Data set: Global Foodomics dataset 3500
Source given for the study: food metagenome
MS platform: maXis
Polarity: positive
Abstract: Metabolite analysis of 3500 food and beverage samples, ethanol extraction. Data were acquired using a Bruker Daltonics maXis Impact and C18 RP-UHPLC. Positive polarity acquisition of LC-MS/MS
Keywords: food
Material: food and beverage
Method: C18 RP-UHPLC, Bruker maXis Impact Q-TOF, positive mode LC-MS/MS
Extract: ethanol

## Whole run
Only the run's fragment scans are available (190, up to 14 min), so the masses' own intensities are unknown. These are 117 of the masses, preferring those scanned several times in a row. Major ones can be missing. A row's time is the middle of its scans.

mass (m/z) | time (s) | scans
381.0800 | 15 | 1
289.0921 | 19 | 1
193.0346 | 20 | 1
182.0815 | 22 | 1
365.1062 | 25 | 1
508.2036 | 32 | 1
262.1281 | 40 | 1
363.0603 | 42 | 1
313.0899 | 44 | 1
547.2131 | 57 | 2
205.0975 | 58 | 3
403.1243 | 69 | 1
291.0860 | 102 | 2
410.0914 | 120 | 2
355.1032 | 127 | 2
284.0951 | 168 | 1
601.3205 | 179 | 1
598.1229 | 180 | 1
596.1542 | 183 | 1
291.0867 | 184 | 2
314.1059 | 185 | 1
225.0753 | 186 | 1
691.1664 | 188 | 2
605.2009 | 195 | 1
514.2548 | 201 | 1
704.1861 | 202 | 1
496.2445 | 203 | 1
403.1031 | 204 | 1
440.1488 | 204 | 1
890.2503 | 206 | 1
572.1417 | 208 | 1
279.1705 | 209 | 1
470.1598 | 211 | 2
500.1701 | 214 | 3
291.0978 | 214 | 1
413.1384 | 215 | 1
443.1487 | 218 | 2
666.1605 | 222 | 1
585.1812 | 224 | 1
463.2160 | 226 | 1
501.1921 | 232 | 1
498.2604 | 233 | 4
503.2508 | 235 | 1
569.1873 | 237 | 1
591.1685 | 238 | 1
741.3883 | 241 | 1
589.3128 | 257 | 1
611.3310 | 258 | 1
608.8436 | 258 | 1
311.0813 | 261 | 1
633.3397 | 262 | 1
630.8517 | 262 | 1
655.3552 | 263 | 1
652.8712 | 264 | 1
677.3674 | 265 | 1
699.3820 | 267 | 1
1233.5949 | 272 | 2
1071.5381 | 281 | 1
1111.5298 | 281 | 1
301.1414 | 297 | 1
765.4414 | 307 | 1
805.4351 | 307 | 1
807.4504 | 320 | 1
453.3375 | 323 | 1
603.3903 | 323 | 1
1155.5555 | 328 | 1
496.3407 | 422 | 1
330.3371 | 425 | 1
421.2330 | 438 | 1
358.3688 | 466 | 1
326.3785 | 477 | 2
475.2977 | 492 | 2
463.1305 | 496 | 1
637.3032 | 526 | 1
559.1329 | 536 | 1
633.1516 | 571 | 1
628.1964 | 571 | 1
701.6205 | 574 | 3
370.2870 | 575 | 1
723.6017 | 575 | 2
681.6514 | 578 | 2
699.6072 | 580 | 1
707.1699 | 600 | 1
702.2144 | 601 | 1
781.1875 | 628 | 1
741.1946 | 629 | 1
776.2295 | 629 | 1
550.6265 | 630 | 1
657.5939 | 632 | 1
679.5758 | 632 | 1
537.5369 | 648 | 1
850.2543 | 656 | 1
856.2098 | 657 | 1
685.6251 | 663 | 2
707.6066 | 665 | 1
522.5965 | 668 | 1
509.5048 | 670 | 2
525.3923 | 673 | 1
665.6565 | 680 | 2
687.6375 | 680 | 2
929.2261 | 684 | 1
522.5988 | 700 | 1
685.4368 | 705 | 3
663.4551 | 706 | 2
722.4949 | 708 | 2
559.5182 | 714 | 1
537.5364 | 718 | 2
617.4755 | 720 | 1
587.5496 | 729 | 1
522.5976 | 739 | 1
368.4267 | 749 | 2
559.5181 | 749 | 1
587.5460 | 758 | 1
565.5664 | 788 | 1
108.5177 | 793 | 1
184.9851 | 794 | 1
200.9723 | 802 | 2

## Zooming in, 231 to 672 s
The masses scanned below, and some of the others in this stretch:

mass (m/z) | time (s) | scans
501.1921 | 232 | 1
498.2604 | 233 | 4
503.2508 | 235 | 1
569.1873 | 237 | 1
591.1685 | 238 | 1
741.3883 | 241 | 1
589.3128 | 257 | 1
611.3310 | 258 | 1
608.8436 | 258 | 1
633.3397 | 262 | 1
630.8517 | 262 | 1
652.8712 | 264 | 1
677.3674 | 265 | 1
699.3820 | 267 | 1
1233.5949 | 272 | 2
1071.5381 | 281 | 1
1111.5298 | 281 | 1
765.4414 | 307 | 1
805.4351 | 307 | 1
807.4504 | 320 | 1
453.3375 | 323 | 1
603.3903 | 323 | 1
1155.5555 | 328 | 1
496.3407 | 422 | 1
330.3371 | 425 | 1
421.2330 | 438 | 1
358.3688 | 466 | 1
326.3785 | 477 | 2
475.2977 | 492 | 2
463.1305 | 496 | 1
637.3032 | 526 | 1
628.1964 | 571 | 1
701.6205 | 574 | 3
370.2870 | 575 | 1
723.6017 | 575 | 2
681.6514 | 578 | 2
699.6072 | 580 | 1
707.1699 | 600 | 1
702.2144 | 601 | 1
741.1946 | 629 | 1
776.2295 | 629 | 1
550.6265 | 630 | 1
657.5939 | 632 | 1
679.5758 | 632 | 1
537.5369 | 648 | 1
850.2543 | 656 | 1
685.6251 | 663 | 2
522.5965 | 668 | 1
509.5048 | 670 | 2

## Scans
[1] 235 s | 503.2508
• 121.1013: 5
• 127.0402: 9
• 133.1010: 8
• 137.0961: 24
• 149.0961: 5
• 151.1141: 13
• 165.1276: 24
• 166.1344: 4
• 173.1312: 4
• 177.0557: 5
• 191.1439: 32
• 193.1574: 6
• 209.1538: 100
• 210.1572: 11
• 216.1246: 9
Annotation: Tentatively CC1=C(C=CC(C)OC2OC(COC3OCC(O)C(O)C3O)C(O)C(O)C2O)C(C)(C)CC(=O)C1 or a related isomer (C24H38O11, [M+H]+). Confidence 0.50.
Fragment ions: 121.1013 = C9H13+; 127.0402 = C6H7O3+; 133.1010 = C10H13+; 137.0961 = C9H13O+; 149.0961 = C10H13O+; 165.1276 = C11H17O+; 177.0557 = C10H9O3+; 191.1439 = C13H19O+; 209.1538 = C13H21O2+
Candidates for C24H38O11 [M+H]+, with the chance of each: CC1=C(C=CC(C)OC2OC(COC3OCC(O)C(O)C3O)C(O)C(O)C2O)C(C)(C)CC(=O)C1 (25%); CC1=CC(=O)CC(C)(C)C1C=CC(C)OC1OC(COC2OC(CO)C(O)C2O)C(O)C(O)C1O (7%); CC1=C(C=CC(C)OC2OC(CO)C(O)C(O)C2OC2OCC(O)(CO)C2O)C(C)(C)CC(=O)C1 (5%); 3-Oxo-alpha-ionol 9-[apiosyl-(1->6)-glucoside], CC1=CC(=O)CC(C)(C)C1C=CC(C)OC1OC(COC2OCC(O)(CO)C2O)C(O)C(O)C1O (3%); something else (60%)

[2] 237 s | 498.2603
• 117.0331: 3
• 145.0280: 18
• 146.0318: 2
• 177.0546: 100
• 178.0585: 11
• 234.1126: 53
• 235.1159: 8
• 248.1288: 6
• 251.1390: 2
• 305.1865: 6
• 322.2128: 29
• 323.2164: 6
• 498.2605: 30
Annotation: Neutral formula C27H35N3O6 ([M+H]+); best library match Di-feruloyl-spermidine, SMILES COc1cc(C=CC(=O)NCCCCNCCCNC(=O)C=Cc2ccc(O)c(OC)c2)ccc1O.
Fragment ions: 145.0280 = C9H5O2+; 177.0546 = C10H9O3+ feruloyl acylium; 234.1126 = C13H16NO3+ (piece *CCCNC(=O)C=Cc1ccc(O)c(OC)c1); 305.1865 = C17H25N2O3+; 322.2128 = C17H28N3O3+; 498.2605 = precursor

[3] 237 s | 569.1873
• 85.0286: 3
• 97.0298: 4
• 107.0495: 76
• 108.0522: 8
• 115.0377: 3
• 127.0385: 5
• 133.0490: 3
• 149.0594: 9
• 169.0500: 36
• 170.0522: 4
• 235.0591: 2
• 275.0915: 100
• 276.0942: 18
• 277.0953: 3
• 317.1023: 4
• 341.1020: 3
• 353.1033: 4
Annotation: C26H33O14+; most likely C26H32O14 as [M+H]+. No structure assigned. Confidence 1.00.
Fragment ions: 107.0495 = C7H7O+; 127.0385 = C6H7O3+; 149.0594 = C9H9O2+; 169.0500 = C8H9O4+; 275.0915 = C15H15O5+

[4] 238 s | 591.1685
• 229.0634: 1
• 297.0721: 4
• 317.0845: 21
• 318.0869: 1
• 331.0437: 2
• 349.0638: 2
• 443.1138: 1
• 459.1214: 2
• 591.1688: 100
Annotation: Elutes with scan 3, and together they fit one molecule, C26H32O14, as [M+H]+ there and [M+Na]+ here. That would make the ion C26H32NaO14+.
Fragment ions: 229.0634 = C15H10NaO+; 317.0845 = C11H18NaO9+; 331.0437 = C14H12NaO8+; 591.1688 = precursor
Candidates for C26H32O14 [M+Na]+, with the chance of each: O=C(CCc1ccc(O)cc1)c1c(O)cc(O)cc1OC1OC(COC2OCC(O)C(O)C2O)C(O)C(O)C1O (7%); Phloretin xylosyl-galactoside, O=C(CCc1ccc(O)cc1)c1c(O)cc(O)cc1OC1OC(CO)C(O)C(O)C1OC1OC(CO)C(O)C1O (4%); something else (89%)

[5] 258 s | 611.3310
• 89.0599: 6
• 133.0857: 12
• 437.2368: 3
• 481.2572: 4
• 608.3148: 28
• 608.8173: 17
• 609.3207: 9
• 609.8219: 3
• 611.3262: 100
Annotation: Low-mass fragments fit 133.0857 C6H13O3+, 89.0599 C4H9O2+. Possible markers: 133.0857 (polyethylene glycol unit), 89.0599 (polyethylene glycol unit). No confident formula. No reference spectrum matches.

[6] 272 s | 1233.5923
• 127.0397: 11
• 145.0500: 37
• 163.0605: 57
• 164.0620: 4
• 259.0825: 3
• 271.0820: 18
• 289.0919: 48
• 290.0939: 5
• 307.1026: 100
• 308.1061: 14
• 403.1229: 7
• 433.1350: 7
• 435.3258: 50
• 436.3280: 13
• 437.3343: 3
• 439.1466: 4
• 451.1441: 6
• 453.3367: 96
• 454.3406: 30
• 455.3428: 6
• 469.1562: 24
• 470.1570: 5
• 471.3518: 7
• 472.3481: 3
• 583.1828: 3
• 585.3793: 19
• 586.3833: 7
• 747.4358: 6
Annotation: Best ion formula, uncertain: C59H93O27+. Confidence 0.60.
Fragment ions: 127.0397 = C6H7O3+; 145.0500 = C6H9O4+; 163.0605 = C6H11O5+; 271.0820 = C12H15O7+; 289.0919 = C12H17O8+; 307.1026 = C12H19O9+; 433.1350 = C18H25O12+; 435.3258 = C30H43O2+; 451.1441 = C18H27O13+; 453.3367 = C30H45O3+; 469.1562 = C18H29O14+

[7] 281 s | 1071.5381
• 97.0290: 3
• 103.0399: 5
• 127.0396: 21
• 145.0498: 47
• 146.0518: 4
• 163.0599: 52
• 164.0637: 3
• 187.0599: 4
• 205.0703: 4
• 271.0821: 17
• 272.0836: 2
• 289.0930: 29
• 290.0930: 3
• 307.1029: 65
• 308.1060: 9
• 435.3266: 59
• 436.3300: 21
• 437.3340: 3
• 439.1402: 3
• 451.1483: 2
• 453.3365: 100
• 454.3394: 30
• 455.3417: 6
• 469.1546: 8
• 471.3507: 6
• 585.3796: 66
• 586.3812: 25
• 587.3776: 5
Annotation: Best ion formula, uncertain: C53H83O22+. Confidence 0.87.
Fragment ions: 103.0399 = C4H7O3+; 127.0396 = C6H7O3+; 145.0498 = C6H9O4+; 163.0599 = C6H11O5+; 271.0821 = C12H15O7+; 289.0930 = C12H17O8+; 307.1029 = C12H19O9+; 435.3266 = C30H43O2+; 453.3365 = C30H45O3+; 469.1546 = C18H29O14+

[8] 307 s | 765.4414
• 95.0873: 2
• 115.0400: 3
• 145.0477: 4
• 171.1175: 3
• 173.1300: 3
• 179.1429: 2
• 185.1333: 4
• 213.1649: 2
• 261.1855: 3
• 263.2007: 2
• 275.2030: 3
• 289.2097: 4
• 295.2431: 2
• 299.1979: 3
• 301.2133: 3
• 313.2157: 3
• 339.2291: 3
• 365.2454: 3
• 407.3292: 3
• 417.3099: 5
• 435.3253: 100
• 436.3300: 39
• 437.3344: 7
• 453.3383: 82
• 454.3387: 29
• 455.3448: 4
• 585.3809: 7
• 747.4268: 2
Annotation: Composition C41H65O13+; not identified further. Confidence 0.99.
Fragment ions: 185.1333 = C14H17+; 435.3253 = C30H43O2+; 453.3383 = C30H45O3+; 585.3809 = C35H53O7+

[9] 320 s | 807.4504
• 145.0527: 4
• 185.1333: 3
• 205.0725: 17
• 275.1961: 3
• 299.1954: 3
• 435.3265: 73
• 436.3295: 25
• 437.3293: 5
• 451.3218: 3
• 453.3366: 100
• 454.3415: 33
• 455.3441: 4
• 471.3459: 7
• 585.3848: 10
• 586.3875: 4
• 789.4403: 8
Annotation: Best ion formula, uncertain: C43H67O14+. Confidence 0.50.
Fragment ions: 435.3265 = C30H43O2+; 453.3366 = C30H45O3+; 585.3848 = C28H57O12+

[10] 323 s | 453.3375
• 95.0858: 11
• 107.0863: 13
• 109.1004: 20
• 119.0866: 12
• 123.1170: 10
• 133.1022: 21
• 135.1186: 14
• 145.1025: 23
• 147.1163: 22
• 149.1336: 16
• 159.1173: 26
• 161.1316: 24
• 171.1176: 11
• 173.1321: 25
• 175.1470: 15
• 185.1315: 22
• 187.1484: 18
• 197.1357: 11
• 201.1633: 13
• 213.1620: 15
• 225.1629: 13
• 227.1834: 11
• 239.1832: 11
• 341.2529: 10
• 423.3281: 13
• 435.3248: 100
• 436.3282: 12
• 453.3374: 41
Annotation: Composition C30H45O3+; not identified further.

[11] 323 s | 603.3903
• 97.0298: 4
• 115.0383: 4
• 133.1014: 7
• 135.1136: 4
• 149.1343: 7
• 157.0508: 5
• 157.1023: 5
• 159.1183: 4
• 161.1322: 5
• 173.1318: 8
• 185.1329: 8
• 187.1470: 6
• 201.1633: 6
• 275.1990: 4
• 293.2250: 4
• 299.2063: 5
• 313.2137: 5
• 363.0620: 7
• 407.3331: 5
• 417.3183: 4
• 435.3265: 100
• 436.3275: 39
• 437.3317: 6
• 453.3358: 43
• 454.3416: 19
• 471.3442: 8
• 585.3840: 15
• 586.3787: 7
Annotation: Low-mass fragments fit 157.0508 C8H5N4+, 133.1014 C10H13+. No confident formula. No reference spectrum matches.

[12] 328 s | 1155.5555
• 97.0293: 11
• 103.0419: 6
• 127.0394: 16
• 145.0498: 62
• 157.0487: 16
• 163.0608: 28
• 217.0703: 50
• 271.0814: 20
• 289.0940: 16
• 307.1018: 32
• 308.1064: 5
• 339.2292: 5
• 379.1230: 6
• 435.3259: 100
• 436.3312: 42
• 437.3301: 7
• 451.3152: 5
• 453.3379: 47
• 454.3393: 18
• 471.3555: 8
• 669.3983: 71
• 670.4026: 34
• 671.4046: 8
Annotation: Low-mass fragments fit 163.0608 C6H11O5+, 145.0498 C6H9O4+, 127.0394 C6H7O3+. Possible markers: 163.0608 (hexose oxonium). No confident formula. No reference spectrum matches.

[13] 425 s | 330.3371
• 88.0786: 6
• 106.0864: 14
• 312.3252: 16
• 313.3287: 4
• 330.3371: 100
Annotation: Composition C20H44NO2+; not identified further.

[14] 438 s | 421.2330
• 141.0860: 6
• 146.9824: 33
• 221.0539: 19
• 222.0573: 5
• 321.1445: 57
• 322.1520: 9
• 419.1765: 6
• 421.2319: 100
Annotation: C18H39NaO7P+; most likely C18H39O7P as [M+Na]+. No structure assigned. Confidence 0.98.
Fragment ions: 146.9824 = C2H5NaO4P+; 321.1445 = C12H27NaO6P+; 421.2319 = precursor
Candidates for C18H39O7P [M+Na]+, with the chance of each: Tri(butoxyethyl)phosphate, CCCCOCCOP(=O)(OCCOCCCC)OCCOCCCC (17%); something else (83%)

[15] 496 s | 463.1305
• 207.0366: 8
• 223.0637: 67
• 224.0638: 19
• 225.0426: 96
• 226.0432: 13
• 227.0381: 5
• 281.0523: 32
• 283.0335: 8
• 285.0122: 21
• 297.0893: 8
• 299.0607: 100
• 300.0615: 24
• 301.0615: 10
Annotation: No confident formula. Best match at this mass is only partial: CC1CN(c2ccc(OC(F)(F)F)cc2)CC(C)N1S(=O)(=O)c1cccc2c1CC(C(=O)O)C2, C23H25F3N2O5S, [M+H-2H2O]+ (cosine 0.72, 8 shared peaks).

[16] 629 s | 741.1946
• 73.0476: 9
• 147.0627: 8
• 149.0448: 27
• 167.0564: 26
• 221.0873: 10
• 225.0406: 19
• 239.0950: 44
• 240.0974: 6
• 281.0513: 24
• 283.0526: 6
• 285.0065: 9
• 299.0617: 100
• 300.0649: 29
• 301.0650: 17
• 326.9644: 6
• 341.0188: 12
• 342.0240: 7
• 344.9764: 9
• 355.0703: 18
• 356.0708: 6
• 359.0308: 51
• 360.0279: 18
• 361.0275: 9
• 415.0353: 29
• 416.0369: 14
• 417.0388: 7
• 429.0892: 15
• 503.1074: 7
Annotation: Low-mass fragments fit 167.0564 C6H7N4O2+, 149.0448 C5H9O5+. No confident formula. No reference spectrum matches.

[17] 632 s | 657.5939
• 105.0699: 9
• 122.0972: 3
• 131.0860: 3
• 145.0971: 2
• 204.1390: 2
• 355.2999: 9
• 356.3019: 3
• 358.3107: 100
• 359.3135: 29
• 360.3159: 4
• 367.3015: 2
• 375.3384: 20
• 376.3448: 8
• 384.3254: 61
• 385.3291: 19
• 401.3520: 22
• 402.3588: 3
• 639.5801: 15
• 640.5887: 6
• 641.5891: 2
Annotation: Best ion formula, uncertain: C42H77N2O3+.

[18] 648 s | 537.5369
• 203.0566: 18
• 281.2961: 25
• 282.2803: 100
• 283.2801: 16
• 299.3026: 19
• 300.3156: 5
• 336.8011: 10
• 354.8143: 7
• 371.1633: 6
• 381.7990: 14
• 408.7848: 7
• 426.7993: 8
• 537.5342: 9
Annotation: Tentatively N-[2-(hexadecanoylamino)ethyl]hexadecanamide, CCCCCCCCCCCCCCCC(=O)NCCNC(=O)CCCCCCCCCCCCCCC or a related isomer (C34H68N2O2, [M+H]+). A better scan would help confirm this. Confidence 0.56.
Fragment ions: 281.2961 = C18H37N2+; 282.2803 = C18H36NO+; 537.5342 = precursor

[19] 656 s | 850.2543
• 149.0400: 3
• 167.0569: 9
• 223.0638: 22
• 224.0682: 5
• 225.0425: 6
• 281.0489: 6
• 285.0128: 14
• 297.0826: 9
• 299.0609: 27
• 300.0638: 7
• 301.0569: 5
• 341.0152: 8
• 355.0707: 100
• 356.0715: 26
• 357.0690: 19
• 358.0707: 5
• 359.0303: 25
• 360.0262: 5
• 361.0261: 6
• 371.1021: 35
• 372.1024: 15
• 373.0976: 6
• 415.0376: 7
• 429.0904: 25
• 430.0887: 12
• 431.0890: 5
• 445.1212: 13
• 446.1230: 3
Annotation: Likely siloxane background ion. Confidence 0.95.

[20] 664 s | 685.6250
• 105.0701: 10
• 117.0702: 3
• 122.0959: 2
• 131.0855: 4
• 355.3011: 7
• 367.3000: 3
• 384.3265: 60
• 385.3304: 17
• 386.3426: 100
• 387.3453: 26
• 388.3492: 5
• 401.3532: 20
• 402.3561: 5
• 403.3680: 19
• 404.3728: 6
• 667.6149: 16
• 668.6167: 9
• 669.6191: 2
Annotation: Best ion formula, uncertain: C44H81N2O3+. Confidence 0.59.
Fragment ions: 105.0701 = C8H9+; 131.0855 = C10H11+; 355.3011 = C25H39O+; 384.3265 = C26H42NO+; 386.3426 = C26H44NO+; 401.3532 = C26H45N2O+; 403.3680 = C26H47N2O+; 667.6149 = C44H79N2O2+
Candidates for C44H80N2O3 [M+H]+, with the chance of each: CCCCCCCCCCCCCCCCCC(=O)NCc1cccc(CNC(=O)CCCCCCCCCCC(O)CCCCCC)c1 (26%); something else (74%)

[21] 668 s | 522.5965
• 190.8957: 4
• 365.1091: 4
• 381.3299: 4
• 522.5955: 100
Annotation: Best ion formula, uncertain: C36H76N+. A better scan would help confirm this.

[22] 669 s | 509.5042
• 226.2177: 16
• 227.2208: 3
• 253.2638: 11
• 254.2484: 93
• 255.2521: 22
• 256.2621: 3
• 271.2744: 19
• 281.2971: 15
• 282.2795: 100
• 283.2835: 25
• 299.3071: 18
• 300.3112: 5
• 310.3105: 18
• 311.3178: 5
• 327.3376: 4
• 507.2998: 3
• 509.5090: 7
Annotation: Tentatively N-[2-(tetradecanoylamino)ethyl]hexadecanamide, CCCCCCCCCCCCCCCC(=O)NCCNC(=O)CCCCCCCCCCCCC or a related isomer (C32H64N2O2, [M+H]+). Confidence 0.50.
Fragment ions: 226.2177 = C14H28NO+; 253.2638 = C16H33N2+; 254.2484 = C16H32NO+; 271.2744 = C16H35N2O+; 282.2795 = C18H36NO+; 299.3071 = C18H39N2O+; 310.3105 = C20H40NO+; 509.5090 = precursor

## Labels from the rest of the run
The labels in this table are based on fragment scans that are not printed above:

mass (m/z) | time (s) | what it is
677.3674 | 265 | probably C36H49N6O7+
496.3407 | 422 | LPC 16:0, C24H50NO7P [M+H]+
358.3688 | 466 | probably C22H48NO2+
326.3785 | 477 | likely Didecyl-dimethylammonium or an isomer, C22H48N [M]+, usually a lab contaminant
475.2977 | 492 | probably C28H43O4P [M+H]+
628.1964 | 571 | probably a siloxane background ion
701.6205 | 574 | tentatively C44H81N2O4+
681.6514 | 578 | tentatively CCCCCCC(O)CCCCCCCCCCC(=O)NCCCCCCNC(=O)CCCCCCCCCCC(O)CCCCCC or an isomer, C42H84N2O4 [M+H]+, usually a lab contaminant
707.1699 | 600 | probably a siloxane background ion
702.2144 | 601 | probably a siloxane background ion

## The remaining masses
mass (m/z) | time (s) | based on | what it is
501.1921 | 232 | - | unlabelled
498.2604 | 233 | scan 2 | putatively Di-feruloyl-spermidine, C27H35N3O6 [M+H]+
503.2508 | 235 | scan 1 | tentatively CC1=C(C=CC(C)OC2OC(COC3OCC(O)C(O)C3O)C(O)C(O)C2O)C(C)(C)CC(=O)C1 or an isomer, C24H38O11 [M+H]+
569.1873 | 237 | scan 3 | probably C26H32O14 [M+H]+
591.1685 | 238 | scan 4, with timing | probably [M+Na]+ of the molecule that gives 569.1873 (C26H32O14)
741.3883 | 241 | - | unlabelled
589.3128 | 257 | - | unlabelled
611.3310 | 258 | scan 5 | unlabelled
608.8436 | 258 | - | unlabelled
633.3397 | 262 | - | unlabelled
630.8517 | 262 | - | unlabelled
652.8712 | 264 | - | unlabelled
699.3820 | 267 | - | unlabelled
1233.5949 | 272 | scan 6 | tentatively C59H93O27+
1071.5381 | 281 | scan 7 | tentatively C53H83O22+
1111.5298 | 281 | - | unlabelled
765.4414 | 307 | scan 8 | C41H65O13+
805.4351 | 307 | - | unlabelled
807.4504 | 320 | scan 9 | tentatively C43H67O14+
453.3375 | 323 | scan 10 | probably C30H45O3+
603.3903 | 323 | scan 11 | unlabelled
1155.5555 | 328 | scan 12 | unlabelled
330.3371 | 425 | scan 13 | probably C20H44NO2+
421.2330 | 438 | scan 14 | probably C18H39O7P [M+Na]+
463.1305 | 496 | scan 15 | unlabelled
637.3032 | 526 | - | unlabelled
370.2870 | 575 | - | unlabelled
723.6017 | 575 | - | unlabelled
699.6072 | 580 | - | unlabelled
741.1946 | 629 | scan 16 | unlabelled
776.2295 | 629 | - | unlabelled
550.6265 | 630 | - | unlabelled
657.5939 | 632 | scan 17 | tentatively C42H77N2O3+
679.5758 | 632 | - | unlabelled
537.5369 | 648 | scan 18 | tentatively N-[2-(hexadecanoylamino)ethyl]hexadecanamide or an isomer, C34H68N2O2 [M+H]+, usually a lab contaminant
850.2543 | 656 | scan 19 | probably a siloxane background ion
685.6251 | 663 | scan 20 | tentatively C44H81N2O3+
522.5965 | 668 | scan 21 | tentatively C36H76N+
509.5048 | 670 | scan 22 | tentatively N-[2-(tetradecanoylamino)ethyl]hexadecanamide or an isomer, C32H64N2O2 [M+H]+, usually a lab contaminant

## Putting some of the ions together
- At 237 s, 2 masses probably come from one molecule, C26H32O14: 569.1873 [M+H]+ and 591.1685 [M+Na]+.